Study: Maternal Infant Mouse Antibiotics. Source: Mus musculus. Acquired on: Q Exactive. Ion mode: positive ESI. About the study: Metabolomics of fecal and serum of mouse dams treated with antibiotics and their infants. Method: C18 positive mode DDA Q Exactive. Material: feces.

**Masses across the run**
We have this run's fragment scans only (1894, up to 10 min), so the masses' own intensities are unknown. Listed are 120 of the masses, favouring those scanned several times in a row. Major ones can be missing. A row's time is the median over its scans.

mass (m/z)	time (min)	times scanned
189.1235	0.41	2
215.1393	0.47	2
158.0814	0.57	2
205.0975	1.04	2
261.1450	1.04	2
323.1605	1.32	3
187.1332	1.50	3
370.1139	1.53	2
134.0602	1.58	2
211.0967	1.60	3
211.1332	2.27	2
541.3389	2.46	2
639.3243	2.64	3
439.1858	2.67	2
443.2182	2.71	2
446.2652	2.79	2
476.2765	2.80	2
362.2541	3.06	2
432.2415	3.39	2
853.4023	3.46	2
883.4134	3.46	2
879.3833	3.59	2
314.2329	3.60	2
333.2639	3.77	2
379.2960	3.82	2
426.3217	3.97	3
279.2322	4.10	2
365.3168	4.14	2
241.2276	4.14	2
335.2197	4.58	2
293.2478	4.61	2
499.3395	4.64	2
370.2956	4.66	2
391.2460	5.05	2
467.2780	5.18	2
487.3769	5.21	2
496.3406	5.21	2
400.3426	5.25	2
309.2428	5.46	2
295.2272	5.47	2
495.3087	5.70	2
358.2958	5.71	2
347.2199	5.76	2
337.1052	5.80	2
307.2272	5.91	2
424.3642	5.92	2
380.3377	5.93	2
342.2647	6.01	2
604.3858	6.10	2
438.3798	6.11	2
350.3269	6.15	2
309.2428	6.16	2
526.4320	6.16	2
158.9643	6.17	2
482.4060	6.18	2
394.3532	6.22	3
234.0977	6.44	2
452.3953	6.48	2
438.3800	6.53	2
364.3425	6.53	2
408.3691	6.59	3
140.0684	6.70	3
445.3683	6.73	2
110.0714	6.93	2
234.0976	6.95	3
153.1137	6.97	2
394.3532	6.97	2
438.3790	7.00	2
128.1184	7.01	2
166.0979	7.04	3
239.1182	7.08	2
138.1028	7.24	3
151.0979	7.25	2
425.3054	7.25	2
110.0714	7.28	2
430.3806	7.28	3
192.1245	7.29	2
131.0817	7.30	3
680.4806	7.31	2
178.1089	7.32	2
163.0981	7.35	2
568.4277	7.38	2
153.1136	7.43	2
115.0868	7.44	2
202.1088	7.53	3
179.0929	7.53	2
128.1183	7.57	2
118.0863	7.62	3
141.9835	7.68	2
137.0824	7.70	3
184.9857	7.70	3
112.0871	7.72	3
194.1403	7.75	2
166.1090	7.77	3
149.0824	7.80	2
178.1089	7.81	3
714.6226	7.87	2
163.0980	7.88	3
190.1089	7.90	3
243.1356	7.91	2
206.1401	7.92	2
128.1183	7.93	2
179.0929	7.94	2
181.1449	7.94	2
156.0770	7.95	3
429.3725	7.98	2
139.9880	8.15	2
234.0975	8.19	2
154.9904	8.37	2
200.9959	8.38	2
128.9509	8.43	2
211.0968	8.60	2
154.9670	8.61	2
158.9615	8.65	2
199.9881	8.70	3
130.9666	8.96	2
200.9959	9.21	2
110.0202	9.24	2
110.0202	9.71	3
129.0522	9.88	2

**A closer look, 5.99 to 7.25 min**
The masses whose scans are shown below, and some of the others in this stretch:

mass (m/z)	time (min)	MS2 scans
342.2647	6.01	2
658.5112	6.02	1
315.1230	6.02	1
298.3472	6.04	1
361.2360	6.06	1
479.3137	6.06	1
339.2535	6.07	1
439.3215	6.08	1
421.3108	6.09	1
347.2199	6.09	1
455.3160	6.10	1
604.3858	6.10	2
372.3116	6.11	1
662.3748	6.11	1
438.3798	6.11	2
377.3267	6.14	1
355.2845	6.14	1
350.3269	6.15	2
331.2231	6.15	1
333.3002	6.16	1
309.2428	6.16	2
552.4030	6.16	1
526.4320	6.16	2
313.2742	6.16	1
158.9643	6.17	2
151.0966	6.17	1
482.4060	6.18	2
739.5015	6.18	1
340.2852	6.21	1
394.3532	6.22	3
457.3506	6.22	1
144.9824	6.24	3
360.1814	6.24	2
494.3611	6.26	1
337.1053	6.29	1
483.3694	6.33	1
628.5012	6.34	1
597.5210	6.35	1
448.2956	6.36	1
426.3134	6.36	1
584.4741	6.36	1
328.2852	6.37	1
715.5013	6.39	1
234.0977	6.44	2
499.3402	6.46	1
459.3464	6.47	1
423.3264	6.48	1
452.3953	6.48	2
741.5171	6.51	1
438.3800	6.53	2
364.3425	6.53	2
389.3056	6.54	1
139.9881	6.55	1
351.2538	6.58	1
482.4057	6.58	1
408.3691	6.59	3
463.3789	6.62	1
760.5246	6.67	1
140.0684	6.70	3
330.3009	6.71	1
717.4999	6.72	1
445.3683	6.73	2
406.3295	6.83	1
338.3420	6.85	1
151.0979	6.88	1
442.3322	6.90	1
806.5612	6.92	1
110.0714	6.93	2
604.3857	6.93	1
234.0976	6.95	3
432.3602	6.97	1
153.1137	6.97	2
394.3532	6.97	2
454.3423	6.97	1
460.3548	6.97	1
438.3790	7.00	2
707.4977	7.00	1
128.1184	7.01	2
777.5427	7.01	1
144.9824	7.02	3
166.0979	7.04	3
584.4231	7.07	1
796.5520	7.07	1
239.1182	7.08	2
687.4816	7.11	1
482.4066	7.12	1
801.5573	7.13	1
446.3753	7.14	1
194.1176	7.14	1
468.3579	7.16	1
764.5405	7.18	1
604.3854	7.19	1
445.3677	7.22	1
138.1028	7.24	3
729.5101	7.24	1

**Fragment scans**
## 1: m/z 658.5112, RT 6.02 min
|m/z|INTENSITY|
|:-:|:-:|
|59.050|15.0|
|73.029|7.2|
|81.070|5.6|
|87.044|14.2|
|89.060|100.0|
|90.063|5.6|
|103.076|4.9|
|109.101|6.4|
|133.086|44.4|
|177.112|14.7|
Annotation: Ion C33H72NO11+, likely [M+NH4]+ of C33H68O11; structure open. Confidence 0.74. Class: Organooxygen compounds.
Fragment ions:
177.112 = C8H17O4+
133.086 = C6H13O3+
109.101 = C8H13+
103.076 = C5H11O2+
89.060 = C4H9O2+
87.044 = C4H7O2+
81.070 = C6H9+
73.029 = C3H5O2+
59.050 = C3H7O+
Possible structures for C33H68O11 [M+NH4]+ (probability):
C13-Alcohol-10-ethoxylate, CCCCCCCCCCCCCOCCOCCOCCOCCOCCOCCOCCOCCOCCOCCO, p=0.22
CCCCCCCCCCCC(C)OCCOCCOCCOCCOCCOCCOCCOCCOCCOCCO, p=0.20
CC(C)CCCCCCCCCCOCCOCCOCCOCCOCCOCCOCCOCCOCCOCCO, p=0.05
something else, p=0.53

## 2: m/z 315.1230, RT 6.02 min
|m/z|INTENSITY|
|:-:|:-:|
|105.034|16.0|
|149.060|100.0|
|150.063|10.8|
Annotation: Likely Diethylene glycol dibenzoate, O=C(OCCOCCOC(=O)c1ccccc1)c1ccccc1 (C18H18O5, [M+H]+). Confidence 0.84.
Fragment ions:
149.060 = C9H9O2+ (*CCOC(=O)c1ccccc1)
105.034 = C7H5O+ benzoyl
Possible structures for C18H18O5 [M+H]+ (probability):
Diethylene glycol dibenzoate, O=C(OCCOCCOC(=O)c1ccccc1)c1ccccc1, p=0.84
something else, p=0.16

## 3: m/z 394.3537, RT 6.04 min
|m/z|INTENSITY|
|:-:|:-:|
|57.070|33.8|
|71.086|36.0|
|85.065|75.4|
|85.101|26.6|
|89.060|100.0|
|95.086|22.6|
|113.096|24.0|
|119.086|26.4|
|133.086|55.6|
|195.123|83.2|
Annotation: Ion C21H48NO5+, likely [M+NH4]+ of C21H44O5; structure open. Confidence 0.86. Class: Organooxygen compounds. This scan alone may not settle the call.
Fragment ions:
195.123 = C8H19O5+
119.086 = C9H11+
113.096 = C7H13O+
95.086 = C7H11+
85.101 = C6H13+
85.065 = C5H9O+
71.086 = C5H11+
57.070 = C4H9+
Possible structures for C21H44O5 [M+NH4]+ (probability):
2-[2-[2-(2-tridecoxyethoxy)ethoxy]ethoxy]ethanol, CCCCCCCCCCCCCOCCOCCOCCOCCO, p=0.10
2-[2-[2-(2-tridecan-7-yloxyethoxy)ethoxy]ethoxy]ethanol, CCCCCCC(CCCCCC)OCCOCCOCCOCCO, p=0.05
CCCCCCCCCCCC(C)OCCOCCOCCOCCO (in silico), p=0.04
something else, p=0.81

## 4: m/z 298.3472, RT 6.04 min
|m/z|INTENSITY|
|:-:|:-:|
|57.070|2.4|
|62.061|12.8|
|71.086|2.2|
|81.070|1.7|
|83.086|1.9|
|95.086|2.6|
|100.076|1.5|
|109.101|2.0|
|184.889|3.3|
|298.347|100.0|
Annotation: Best ion formula, uncertain: C20H44N+. This scan alone may not settle the call.

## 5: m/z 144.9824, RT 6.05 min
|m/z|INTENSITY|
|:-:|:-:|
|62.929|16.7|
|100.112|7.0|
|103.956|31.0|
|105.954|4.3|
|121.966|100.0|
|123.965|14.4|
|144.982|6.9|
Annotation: Likely inorganic or metal-containing ion. Confidence 0.80.

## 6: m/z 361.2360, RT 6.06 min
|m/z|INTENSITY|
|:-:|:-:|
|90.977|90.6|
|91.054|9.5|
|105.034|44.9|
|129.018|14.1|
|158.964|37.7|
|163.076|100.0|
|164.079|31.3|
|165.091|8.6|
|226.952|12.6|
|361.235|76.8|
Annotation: Best ion formula, uncertain: C20H34NaO4+. This ion alone may not settle the call.

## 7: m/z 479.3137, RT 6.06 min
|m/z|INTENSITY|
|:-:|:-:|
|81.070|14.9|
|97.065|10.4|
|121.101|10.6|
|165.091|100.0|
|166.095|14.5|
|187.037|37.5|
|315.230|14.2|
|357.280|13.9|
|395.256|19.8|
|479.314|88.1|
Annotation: Best ion formula, uncertain: C29H44NaO4+. Confidence 0.60.
Fragment ions:
479.314 = C29H44NaO4+ (precursor)
395.256 = C24H36NaO3+
357.280 = C24H37O2+
315.230 = C19H32NaO2+
187.037 = C9H8NaO3+
165.091 = C10H13O2+
121.101 = C9H13+
97.065 = C6H9O+
81.070 = C6H9+

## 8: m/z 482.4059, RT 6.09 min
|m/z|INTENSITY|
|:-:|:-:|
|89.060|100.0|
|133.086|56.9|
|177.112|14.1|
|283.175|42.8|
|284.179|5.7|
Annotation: Ion C25H56NO7+, likely [M+NH4]+ of C25H52O7; structure open. Confidence 0.88. Class: Organooxygen compounds.
Fragment ions:
283.175 = C12H27O7+
Possible structures for C25H52O7 [M+NH4]+ (probability):
CCCCCCCCCCCCCOCCOCCOCCOCCOCCOCCO, p=0.27
CCCCCCCCCCCC(C)OCCOCCOCCOCCOCCOCCO (in silico), p=0.08
something else, p=0.65

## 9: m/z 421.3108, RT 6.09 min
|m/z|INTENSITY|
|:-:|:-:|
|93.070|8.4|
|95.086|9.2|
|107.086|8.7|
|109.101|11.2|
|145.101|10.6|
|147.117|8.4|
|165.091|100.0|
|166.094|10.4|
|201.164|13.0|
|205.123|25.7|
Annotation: Best ion formula, uncertain: C29H41O2+. Confidence 0.76.
Fragment ions:
205.123 = C13H17O2+
201.164 = C15H21+
165.091 = C10H13O2+
147.117 = C11H15+
145.101 = C11H13+
109.101 = C8H13+
107.086 = C8H11+
95.086 = C7H11+
93.070 = C7H9+
Possible structures (probability):
CC(C)=CCCC(C)=CC=CC(C)=CC=CC1(C)CCc2c(C)c(O)c(C)c(C)c2O1 as [M+H]+, p=0.19
COc1cc(C)c(OC)c(CC=C(C)CC(O)C=C(C)CCC=C(C)C(O)CC=C(C)C)c1 as [M+H-2H2O]+ (in silico), p=0.05
CC(=CCCC(C)=CCCC1(C)CCc2c(C)c(O)c(C)c(C)c2O1)CCC=C(CO)CO as [M+H-2H2O]+, p=0.03
something else, p=0.73

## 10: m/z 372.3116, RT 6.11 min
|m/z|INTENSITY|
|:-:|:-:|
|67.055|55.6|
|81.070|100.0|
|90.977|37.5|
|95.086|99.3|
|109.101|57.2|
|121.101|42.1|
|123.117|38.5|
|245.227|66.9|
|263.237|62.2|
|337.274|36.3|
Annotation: [M+NH4]+ of C21H38O4. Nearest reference: MG 18:2; the fit is partial. Belongs to monoacylglycerol.
Fragment ions:
337.274 = C21H37O3+
263.237 = C18H31O+
245.227 = C18H29+
123.117 = C9H15+
121.101 = C9H13+
109.101 = C8H13+
95.086 = C7H11+
81.070 = C6H9+

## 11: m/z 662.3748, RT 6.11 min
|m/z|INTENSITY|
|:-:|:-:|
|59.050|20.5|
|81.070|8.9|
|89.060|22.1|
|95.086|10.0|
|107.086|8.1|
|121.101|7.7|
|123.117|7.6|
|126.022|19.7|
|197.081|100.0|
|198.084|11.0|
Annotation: Best ion formula, uncertain: C36H56NO8S+. Confidence 0.71.
Fragment ions:
197.081 = C10H13O4+
126.022 = C2H8NO3S+
123.117 = C9H15+
121.101 = C9H13+
107.086 = C8H11+
95.086 = C7H11+
81.070 = C6H9+
59.050 = C3H7O+
Possible structures for C36H55NO8S [M+H]+ (probability):
COc1c(O)c(C)c(CC=C(C)CCC=C(C)CCC=C(C)CCC=C(C)CCC=C(C)C(=O)NCCS(=O)(=O)O)c(O)c1OC (in silico), p=0.11
something else, p=0.89

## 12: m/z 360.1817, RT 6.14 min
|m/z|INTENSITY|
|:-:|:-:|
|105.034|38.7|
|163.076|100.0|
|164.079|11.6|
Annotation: Tentatively Di(propylene glycol) dibenzoate, CC(COCC(C)OC(=O)c1ccccc1)OC(=O)c1ccccc1 (C20H22O5, [M+NH4]+). Confidence 0.63. Class: Benzene and substituted derivatives.
Fragment ions:
163.076 = C10H11O2+
105.034 = C7H5O+
Possible structures for C20H22O5 [M+NH4]+ (probability):
Di(propylene glycol) dibenzoate, CC(COCC(C)OC(=O)c1ccccc1)OC(=O)c1ccccc1, p=0.63
2-(2-benzoyloxypropoxy)propyl benzoate, CC(COC(=O)c1ccccc1)OCC(C)OC(=O)c1ccccc1, p=0.14
2-(1-benzoyloxypropan-2-yloxy)propyl benzoate, CC(COC(=O)c1ccccc1)OC(C)COC(=O)c1ccccc1, p=0.06
3-(3-benzoyloxypropoxy)propyl benzoate, O=C(OCCCOCCCOC(=O)c1ccccc1)c1ccccc1, p=0.04
something else, p=0.13

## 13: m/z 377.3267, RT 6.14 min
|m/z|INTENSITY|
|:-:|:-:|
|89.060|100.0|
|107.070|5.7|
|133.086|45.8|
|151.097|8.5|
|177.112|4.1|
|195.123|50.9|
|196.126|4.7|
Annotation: Elutes with scan 3, and together they fit one molecule, C21H44O5, as [M+NH4]+ there and [M+H]+ here. [M+H]+ of C21H44O5; a weak lead is 2-[2-[2-(2-tridecoxyethoxy)ethoxy]ethoxy]ethanol, CCCCCCCCCCCCCOCCOCCOCCOCCO or something close to it. Confidence 0.60. Class: Organooxygen compounds.
Fragment ions:
195.123 = C8H19O5+
151.097 = C6H15O4+
107.070 = C4H11O3+

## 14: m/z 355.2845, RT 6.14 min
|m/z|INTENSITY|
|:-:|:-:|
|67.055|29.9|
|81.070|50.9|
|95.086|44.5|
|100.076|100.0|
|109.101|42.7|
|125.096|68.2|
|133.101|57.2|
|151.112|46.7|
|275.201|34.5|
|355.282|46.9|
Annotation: Appears at about the same time as scan 10, and the two masses fit one molecule, C21H38O4, as [M+NH4]+ there and [M+H]+ here. That would make the ion C21H39O4+.
Fragment ions:
355.282 = C21H39O4+ (precursor)
275.201 = C18H27O2+
151.112 = C10H15O+
133.101 = C10H13+
125.096 = C8H13O+
109.101 = C8H13+
95.086 = C7H11+
81.070 = C6H9+
67.055 = C5H7+

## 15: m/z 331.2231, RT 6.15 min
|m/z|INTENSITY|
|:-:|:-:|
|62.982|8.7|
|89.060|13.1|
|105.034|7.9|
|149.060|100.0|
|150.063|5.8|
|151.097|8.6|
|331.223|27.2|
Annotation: C16H31N2O5+ fits the precursor's mass; [M+H]+ of C16H30N2O5. Structure not assigned.
Fragment ions:
331.223 = C16H31N2O5+ (precursor)
151.097 = C6H15O4+
149.060 = C9H9O2+
105.034 = C7H5O+
89.060 = C4H9O2+

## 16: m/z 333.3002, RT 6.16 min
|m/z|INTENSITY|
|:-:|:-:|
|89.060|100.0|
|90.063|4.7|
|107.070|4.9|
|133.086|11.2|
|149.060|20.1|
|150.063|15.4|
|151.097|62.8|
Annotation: [M+H]+ of C19H40O4; a weak lead is 2-[2-(2-tridecoxyethoxy)ethoxy]ethanol, CCCCCCCCCCCCCOCCOCCOCCO or something close to it. Confidence 0.65. Class: Organooxygen compounds.
Fragment ions:
151.097 = C6H15O4+
107.070 = C4H11O3+

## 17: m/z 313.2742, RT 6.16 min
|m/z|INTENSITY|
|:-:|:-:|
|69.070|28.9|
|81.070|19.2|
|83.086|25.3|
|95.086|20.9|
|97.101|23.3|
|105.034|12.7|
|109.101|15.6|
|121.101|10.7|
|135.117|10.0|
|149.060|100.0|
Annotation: Composition C19H37O3+; not identified further. Confidence 1.00. Class: Fatty Acyls. May be an in-source fragment.
Fragment ions:
135.117 = C10H15+
121.101 = C9H13+
109.101 = C8H13+
97.101 = C7H13+
95.086 = C7H11+
83.086 = C6H11+
81.070 = C6H9+
69.070 = C5H9+

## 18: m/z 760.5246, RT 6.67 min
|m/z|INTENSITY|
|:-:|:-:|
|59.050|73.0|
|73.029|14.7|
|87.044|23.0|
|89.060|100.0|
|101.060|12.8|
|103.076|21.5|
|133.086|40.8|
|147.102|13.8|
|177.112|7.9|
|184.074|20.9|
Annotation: By mass alone: 147.102 C7H15O3+, 133.086 C6H13O3+, 103.076 C5H11O2+, 101.060 C5H9O2+, 89.060 C4H9O2+, 87.044 C4H7O2+, 73.029 C3H5O2+, 59.050 C3H7O+. Possible markers: 133.086 (polyethylene glycol unit), 89.060 (polyethylene glycol unit).

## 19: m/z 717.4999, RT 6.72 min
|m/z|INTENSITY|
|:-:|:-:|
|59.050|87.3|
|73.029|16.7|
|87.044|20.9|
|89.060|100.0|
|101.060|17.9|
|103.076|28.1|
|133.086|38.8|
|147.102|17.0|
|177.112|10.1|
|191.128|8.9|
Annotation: By mass alone: 147.102 C7H15O3+, 133.086 C6H13O3+, 103.076 C5H11O2+, 101.060 C5H9O2+, 89.060 C4H9O2+, 87.044 C4H7O2+, 73.029 C3H5O2+, 59.050 C3H7O+. Possible markers: 133.086 (polyethylene glycol unit), 89.060 (polyethylene glycol unit). Tentative formulas, best first: C35H73O14+ 0.33.

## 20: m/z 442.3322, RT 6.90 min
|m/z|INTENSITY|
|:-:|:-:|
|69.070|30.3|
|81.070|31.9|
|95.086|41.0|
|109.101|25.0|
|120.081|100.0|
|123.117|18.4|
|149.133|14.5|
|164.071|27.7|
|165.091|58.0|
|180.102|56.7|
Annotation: Ion C28H44NO3+, likely [M+H]+ of C28H43NO3; structure open. Confidence 0.93. Class: Carboxylic acids and derivatives.
Fragment ions:
180.102 = C10H14NO2+
165.091 = C10H13O2+
164.071 = C9H10NO2+
149.133 = C11H17+
123.117 = C9H15+
120.081 = C8H10N+
109.101 = C8H13+
95.086 = C7H11+
81.070 = C6H9+
69.070 = C5H9+

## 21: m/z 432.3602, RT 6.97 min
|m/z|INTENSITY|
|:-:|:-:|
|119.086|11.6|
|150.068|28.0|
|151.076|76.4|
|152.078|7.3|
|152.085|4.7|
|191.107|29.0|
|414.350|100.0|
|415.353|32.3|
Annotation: Mass differences fit H2O to 414.350. By mass alone: 151.076 C9H11O2+, 119.086 C9H11+.

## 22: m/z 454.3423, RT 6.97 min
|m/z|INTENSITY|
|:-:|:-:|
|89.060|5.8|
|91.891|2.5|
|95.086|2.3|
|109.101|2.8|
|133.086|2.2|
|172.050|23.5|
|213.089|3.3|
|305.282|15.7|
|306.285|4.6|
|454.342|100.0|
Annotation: By mass alone: 133.086 C6H13O3+, 109.101 C8H13+, 95.086 C7H11+, 89.060 C4H9O2+. Possible markers: 89.060 (polyethylene glycol unit).

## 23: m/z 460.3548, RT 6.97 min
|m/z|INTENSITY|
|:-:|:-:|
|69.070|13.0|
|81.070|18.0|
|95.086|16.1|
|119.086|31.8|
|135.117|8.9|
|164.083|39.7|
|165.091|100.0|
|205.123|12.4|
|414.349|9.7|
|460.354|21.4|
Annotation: Tentative formulas, best first: C25H51NO4P+ 0.51; C27H46N3O3+ 0.48. If right, neutral C25H50NO4P, [M+H]+. Assuming C25H51NO4P+: fragment formulas: 135.117 C10H15+, 119.086 C9H11+, 95.086 C7H11+, 81.070 C6H9+, 69.070 C5H9+.

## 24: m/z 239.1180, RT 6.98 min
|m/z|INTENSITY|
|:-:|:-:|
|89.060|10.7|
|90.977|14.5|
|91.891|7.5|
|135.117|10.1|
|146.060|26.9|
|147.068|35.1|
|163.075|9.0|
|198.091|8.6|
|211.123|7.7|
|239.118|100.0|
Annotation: Best ion formula, uncertain: C15H15N2O+. This scan alone may not settle the call. Confidence 0.83.
Fragment ions:
239.118 = C15H15N2O+ (precursor)
211.123 = C14H15N2+
198.091 = C13H12NO+
147.068 = C9H9NO+•
146.060 = C9H8NO+

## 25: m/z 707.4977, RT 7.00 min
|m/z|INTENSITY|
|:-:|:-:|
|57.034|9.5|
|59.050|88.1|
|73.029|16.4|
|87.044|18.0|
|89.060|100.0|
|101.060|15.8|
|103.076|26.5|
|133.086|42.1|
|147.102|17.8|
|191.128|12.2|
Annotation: Best ion formula, uncertain: C39H73NaO7P+. This ion alone may not settle the call. Confidence 0.67.
Fragment ions:
191.128 = C9H19O4+
147.102 = C7H15O3+
103.076 = C5H11O2+
101.060 = C5H9O2+
87.044 = C4H7O2+
73.029 = C3H5O2+
59.050 = C3H7O+
57.034 = C3H5O+

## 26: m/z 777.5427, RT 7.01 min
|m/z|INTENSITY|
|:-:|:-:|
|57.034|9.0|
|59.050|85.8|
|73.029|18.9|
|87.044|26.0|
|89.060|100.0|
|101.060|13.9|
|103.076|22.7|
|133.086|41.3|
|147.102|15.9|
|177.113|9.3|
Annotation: By mass alone: 147.102 C7H15O3+, 133.086 C6H13O3+, 103.076 C5H11O2+, 101.060 C5H9O2+, 89.060 C4H9O2+, 87.044 C4H7O2+, 73.029 C3H5O2+, 59.050 C3H7O+, 57.034 C3H5O+. Possible markers: 133.086 (polyethylene glycol unit), 89.060 (polyethylene glycol unit).

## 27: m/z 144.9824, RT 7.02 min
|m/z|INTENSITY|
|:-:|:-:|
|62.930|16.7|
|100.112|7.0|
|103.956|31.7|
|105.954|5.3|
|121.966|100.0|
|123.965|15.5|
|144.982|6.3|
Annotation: Likely inorganic or metal-containing ion. Confidence 0.80.

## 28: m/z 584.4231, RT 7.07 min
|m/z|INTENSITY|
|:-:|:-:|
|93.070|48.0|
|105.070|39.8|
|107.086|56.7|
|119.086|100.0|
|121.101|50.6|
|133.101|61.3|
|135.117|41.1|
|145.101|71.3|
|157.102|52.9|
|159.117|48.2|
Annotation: By mass alone: 159.117 C12H15+, 157.102 C12H13+, 145.101 C11H13+, 135.117 C10H15+, 133.101 C10H13+, 121.101 C9H13+, 119.086 C9H11+, 107.086 C8H11+, 105.070 C8H9+, 93.070 C7H9+.

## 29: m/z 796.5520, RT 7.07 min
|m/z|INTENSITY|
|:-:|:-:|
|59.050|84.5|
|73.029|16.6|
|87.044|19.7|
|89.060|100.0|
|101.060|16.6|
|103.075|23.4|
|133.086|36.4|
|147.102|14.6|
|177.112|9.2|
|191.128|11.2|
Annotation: By mass alone: 147.102 C7H15O3+, 133.086 C6H13O3+, 103.075 C5H11O2+, 101.060 C5H9O2+, 89.060 C4H9O2+, 87.044 C4H7O2+, 73.029 C3H5O2+, 59.050 C3H7O+. Possible markers: 133.086 (polyethylene glycol unit), 89.060 (polyethylene glycol unit).

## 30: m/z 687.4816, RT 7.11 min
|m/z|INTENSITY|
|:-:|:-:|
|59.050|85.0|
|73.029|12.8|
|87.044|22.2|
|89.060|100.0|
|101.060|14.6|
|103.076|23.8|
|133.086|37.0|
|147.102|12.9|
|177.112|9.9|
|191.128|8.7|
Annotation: Best ion formula, uncertain: C39H68NaO8+. The call may need more than this one scan. Confidence 0.53.
Fragment ions:
191.128 = C9H19O4+
147.102 = C7H15O3+
103.076 = C5H11O2+
101.060 = C5H9O2+
87.044 = C4H7O2+
73.029 = C3H5O2+
59.050 = C3H7O+

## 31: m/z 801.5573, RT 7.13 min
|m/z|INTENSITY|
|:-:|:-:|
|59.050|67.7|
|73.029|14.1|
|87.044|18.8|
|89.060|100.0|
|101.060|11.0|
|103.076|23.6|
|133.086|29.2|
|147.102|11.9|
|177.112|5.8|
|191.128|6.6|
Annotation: By mass alone: 147.102 C7H15O3+, 133.086 C6H13O3+, 103.076 C5H11O2+, 101.060 C5H9O2+, 89.060 C4H9O2+, 87.044 C4H7O2+, 73.029 C3H5O2+, 59.050 C3H7O+. Possible markers: 133.086 (polyethylene glycol unit), 89.060 (polyethylene glycol unit).

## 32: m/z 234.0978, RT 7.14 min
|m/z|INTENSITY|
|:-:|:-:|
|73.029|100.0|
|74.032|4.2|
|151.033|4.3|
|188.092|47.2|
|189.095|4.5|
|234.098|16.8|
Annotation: Ion C9H16NO6+, likely [M+H]+ of C9H15NO6; structure open. Confidence 0.81. Class: Carboxylic acids and derivatives. This scan alone may not settle the call.
Fragment ions:
234.098 = C9H16NO6+ (precursor)
188.092 = C8H14NO4+
73.029 = C3H5O2+
Possible structures for C9H15NO6 [M+H]+ (probability):
2-[bis(2-formyloxyethyl)amino]ethyl formate, O=COCCN(CCOC=O)CCOC=O, p=0.41
3-[bis(2-formyloxyethyl)amino]propanoic acid, O=COCCN(CCOC=O)CCC(=O)O, p=0.04
something else, p=0.55

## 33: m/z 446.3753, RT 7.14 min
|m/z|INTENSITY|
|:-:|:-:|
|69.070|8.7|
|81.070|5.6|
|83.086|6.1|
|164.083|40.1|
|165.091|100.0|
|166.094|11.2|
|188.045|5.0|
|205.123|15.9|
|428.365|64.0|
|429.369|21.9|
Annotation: Mass differences fit H2O to 428.365. Tentative formulas, best first: C27H48N3O2+ 0.84. If right, neutral C27H47N3O2, [M+H]+. Assuming C27H48N3O2+: fragments: 428.365 C27H46N3O+, 205.123 C13H17O2+, 165.091 C10H13O2+, 83.086 C6H11+, 81.070 C6H9+, 69.070 C5H9+.

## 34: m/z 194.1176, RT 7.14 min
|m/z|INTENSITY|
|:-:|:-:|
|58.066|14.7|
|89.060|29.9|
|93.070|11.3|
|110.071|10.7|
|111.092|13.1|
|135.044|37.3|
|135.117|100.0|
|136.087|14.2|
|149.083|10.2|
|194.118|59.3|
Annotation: Best ion formula, uncertain: C11H16NO2+. This scan alone may not settle the call. Confidence 0.78.
Fragment ions:
194.118 = C11H16NO2+ (precursor)
135.117 = C10H15+
135.044 = C8H7O2+
93.070 = C7H9+
58.066 = C3H8N+
Possible structures (probability):
(3-carboxyphenyl)methyl-trimethylazanium, C[N+](C)(C)Cc1cccc(C(=O)O)c1 as [M]+, p=0.24
(4-carboxyphenyl)methyl-trimethylazanium, C[N+](C)(C)Cc1ccc(C(=O)O)cc1 as [M]+, p=0.13
1,3-Benzodioxolylbutanamine, CCC(N)Cc1ccc2c(c1)OCO2 as [M+H]+, p=0.05
something else, p=0.58

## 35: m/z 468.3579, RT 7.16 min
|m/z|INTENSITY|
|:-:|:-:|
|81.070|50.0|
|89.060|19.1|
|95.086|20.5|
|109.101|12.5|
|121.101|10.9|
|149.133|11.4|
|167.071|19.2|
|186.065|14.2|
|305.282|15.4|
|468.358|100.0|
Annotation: By mass alone: 167.071 C9H11O3+, 149.133 C11H17+, 121.101 C9H13+, 109.101 C8H13+, 95.086 C7H11+, 89.060 C4H9O2+, 81.070 C6H9+. Possible markers: 89.060 (polyethylene glycol unit).

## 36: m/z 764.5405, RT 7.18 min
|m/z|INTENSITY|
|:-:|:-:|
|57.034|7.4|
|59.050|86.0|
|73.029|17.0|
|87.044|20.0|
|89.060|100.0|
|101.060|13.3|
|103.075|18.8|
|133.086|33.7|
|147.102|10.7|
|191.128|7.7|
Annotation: By mass alone: 147.102 C7H15O3+, 133.086 C6H13O3+, 103.075 C5H11O2+, 101.060 C5H9O2+, 89.060 C4H9O2+, 87.044 C4H7O2+, 73.029 C3H5O2+, 59.050 C3H7O+, 57.034 C3H5O+. Possible markers: 133.086 (polyethylene glycol unit), 89.060 (polyethylene glycol unit).

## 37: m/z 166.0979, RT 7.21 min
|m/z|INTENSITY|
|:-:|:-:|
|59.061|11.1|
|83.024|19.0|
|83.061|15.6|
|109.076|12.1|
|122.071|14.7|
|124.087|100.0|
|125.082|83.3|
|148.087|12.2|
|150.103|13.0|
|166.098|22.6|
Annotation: Ion C8H12N3O+, likely [M+H]+ of C8H11N3O; structure open. Confidence 0.86.
Fragment ions:
166.098 = C8H12N3O+ (precursor)
148.087 = C8H10N3+
124.087 = C6H10N3+
122.071 = C6H8N3+
109.076 = C6H9N2+
83.061 = C4H7N2+
83.024 = C3H3N2O+
59.061 = C2H7N2+
Possible structures for C8H11N3O [M+H]+ (probability):
N-(2,5-dimethylpyrimidin-4-yl)acetamide, CC(=O)Nc1nc(C)ncc1C (in silico), p=0.09
CC(=O)Nc1cnc(C)nc1C (in silico), p=0.04
CC(=O)Nc1nc(C)cnc1C (in silico), p=0.04
something else, p=0.83

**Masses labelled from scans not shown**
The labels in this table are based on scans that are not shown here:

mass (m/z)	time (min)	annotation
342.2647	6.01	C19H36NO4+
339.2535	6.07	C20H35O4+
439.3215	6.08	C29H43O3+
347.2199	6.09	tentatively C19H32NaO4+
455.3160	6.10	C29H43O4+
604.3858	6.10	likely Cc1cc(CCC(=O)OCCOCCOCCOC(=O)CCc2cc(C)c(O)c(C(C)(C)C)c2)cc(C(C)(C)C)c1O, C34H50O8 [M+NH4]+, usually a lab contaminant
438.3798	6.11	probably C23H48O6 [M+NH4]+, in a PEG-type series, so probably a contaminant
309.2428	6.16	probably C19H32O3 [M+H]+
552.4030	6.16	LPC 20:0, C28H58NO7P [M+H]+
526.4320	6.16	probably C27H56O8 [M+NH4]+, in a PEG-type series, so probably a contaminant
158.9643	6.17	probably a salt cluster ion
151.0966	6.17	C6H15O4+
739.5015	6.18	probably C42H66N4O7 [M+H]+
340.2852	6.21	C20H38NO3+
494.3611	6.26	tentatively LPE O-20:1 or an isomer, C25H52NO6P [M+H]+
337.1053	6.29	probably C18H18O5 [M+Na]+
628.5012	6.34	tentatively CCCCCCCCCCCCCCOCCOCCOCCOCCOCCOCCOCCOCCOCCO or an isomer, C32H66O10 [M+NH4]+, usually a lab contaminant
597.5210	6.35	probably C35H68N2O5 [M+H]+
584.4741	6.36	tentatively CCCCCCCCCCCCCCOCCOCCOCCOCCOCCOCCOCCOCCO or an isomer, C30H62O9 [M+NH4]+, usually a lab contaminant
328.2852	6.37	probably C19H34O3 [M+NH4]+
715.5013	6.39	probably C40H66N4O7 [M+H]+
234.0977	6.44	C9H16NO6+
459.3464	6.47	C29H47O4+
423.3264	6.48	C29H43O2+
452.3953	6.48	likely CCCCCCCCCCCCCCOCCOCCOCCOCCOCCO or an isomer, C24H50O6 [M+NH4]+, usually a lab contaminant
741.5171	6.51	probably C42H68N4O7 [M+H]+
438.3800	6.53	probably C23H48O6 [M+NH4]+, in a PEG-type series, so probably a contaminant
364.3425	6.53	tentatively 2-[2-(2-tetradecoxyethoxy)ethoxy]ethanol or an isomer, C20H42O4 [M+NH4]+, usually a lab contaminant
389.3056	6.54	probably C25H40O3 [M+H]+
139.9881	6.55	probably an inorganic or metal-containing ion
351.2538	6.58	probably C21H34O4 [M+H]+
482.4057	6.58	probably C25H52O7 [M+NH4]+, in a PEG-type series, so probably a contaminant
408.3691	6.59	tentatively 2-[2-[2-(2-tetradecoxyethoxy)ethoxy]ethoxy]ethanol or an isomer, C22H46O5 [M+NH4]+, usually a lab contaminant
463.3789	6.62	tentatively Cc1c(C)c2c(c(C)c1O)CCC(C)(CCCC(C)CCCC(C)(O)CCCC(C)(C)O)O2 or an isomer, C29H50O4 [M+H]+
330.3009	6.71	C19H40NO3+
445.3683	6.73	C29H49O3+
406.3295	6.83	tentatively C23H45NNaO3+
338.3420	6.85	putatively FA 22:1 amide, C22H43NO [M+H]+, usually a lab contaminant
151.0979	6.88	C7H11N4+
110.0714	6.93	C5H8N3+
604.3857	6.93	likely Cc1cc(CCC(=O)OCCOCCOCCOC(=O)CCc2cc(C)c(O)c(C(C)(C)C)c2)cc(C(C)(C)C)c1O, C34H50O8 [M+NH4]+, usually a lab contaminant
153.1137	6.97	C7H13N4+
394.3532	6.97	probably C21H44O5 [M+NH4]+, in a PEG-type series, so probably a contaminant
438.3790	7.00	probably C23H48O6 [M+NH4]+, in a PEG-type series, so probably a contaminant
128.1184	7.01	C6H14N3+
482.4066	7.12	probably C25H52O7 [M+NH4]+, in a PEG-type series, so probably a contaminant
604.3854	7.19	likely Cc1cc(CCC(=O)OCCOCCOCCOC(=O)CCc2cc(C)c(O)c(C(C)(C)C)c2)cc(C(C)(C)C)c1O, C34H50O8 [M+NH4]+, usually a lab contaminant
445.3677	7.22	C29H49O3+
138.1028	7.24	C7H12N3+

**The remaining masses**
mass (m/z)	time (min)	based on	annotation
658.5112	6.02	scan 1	probably C33H68O11 [M+NH4]+
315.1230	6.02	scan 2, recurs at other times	likely Diethylene glycol dibenzoate, C18H18O5 [M+H]+, usually a lab contaminant (perhaps background, or a peak's tail)
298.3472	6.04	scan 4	tentatively C20H44N+
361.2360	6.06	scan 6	tentatively C20H34NaO4+
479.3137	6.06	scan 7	tentatively C29H44NaO4+
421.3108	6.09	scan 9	tentatively C29H41O2+
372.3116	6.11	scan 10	tentatively MG 18:2 or an isomer, C21H38O4 [M+NH4]+
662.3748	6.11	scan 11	tentatively C36H56NO8S+
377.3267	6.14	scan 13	tentatively 2-[2-[2-(2-tridecoxyethoxy)ethoxy]ethoxy]ethanol or an isomer, C21H44O5 [M+H]+, usually a lab contaminant
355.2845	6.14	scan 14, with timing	probably [M+H]+ of the molecule that gives 372.3116 (tentatively MG 18:2 or an isomer)
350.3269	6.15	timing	probably [M+NH4]+ of the molecule that gives 333.3002 (tentatively 2-[2-(2-tridecoxyethoxy)ethoxy]ethanol or an isomer), usually a lab contaminant
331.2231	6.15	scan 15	probably C16H30N2O5 [M+H]+
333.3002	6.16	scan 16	tentatively 2-[2-(2-tridecoxyethoxy)ethoxy]ethanol or an isomer, C19H40O4 [M+H]+, usually a lab contaminant
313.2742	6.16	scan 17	C19H37O3+
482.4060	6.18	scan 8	probably C25H52O7 [M+NH4]+, in a PEG-type series, so probably a contaminant
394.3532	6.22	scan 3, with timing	probably [M+NH4]+ of the molecule that gives 377.3267 (C21H44O5), usually a lab contaminant
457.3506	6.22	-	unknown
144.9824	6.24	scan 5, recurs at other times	probably an inorganic or metal-containing ion (perhaps background, or a peak's tail)
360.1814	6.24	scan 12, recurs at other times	tentatively Di(propylene glycol) dibenzoate, C20H22O5 [M+NH4]+, usually a lab contaminant (perhaps background, or a peak's tail)
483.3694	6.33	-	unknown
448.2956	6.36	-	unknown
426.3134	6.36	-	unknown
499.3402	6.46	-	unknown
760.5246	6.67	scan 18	unknown
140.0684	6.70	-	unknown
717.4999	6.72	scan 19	unknown
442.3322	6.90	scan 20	probably C28H43NO3 [M+H]+
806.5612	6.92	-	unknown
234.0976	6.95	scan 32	probably C9H15NO6 [M+H]+
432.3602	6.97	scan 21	unknown
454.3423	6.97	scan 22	unknown
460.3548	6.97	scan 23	unknown
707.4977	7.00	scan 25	tentatively C39H73NaO7P+
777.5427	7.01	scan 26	unknown
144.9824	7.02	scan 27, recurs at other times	probably an inorganic or metal-containing ion (perhaps background, or a peak's tail)
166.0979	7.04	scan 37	probably C8H11N3O [M+H]+
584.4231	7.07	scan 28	unknown
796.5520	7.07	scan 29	unknown
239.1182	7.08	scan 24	tentatively C15H15N2O+
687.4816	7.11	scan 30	tentatively C39H68NaO8+
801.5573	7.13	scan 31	unknown
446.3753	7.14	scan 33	unknown
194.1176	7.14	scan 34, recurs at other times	tentatively C11H16NO2+ (perhaps background, or a peak's tail)
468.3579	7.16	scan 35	unknown
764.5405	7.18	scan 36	unknown
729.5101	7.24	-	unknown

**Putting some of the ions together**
- At 6.11 min, 2 masses probably come from one molecule, tentatively MG 18:2 or an isomer (C21H38O4): 372.3116 [M+NH4]+ and 355.2845 [M+H]+.
- At 6.14 min, 2 masses probably come from one molecule, tentatively 2-[2-[2-(2-tridecoxyethoxy)ethoxy]ethoxy]ethanol or an isomer (C21H44O5), usually a lab contaminant: 377.3267 [M+H]+ and 394.3532 [M+NH4]+.
- At 6.16 min, 2 masses probably come from one molecule, tentatively 2-[2-(2-tridecoxyethoxy)ethoxy]ethanol or an isomer (C19H40O4), usually a lab contaminant: 333.3002 [M+H]+ and 350.3269 [M+NH4]+.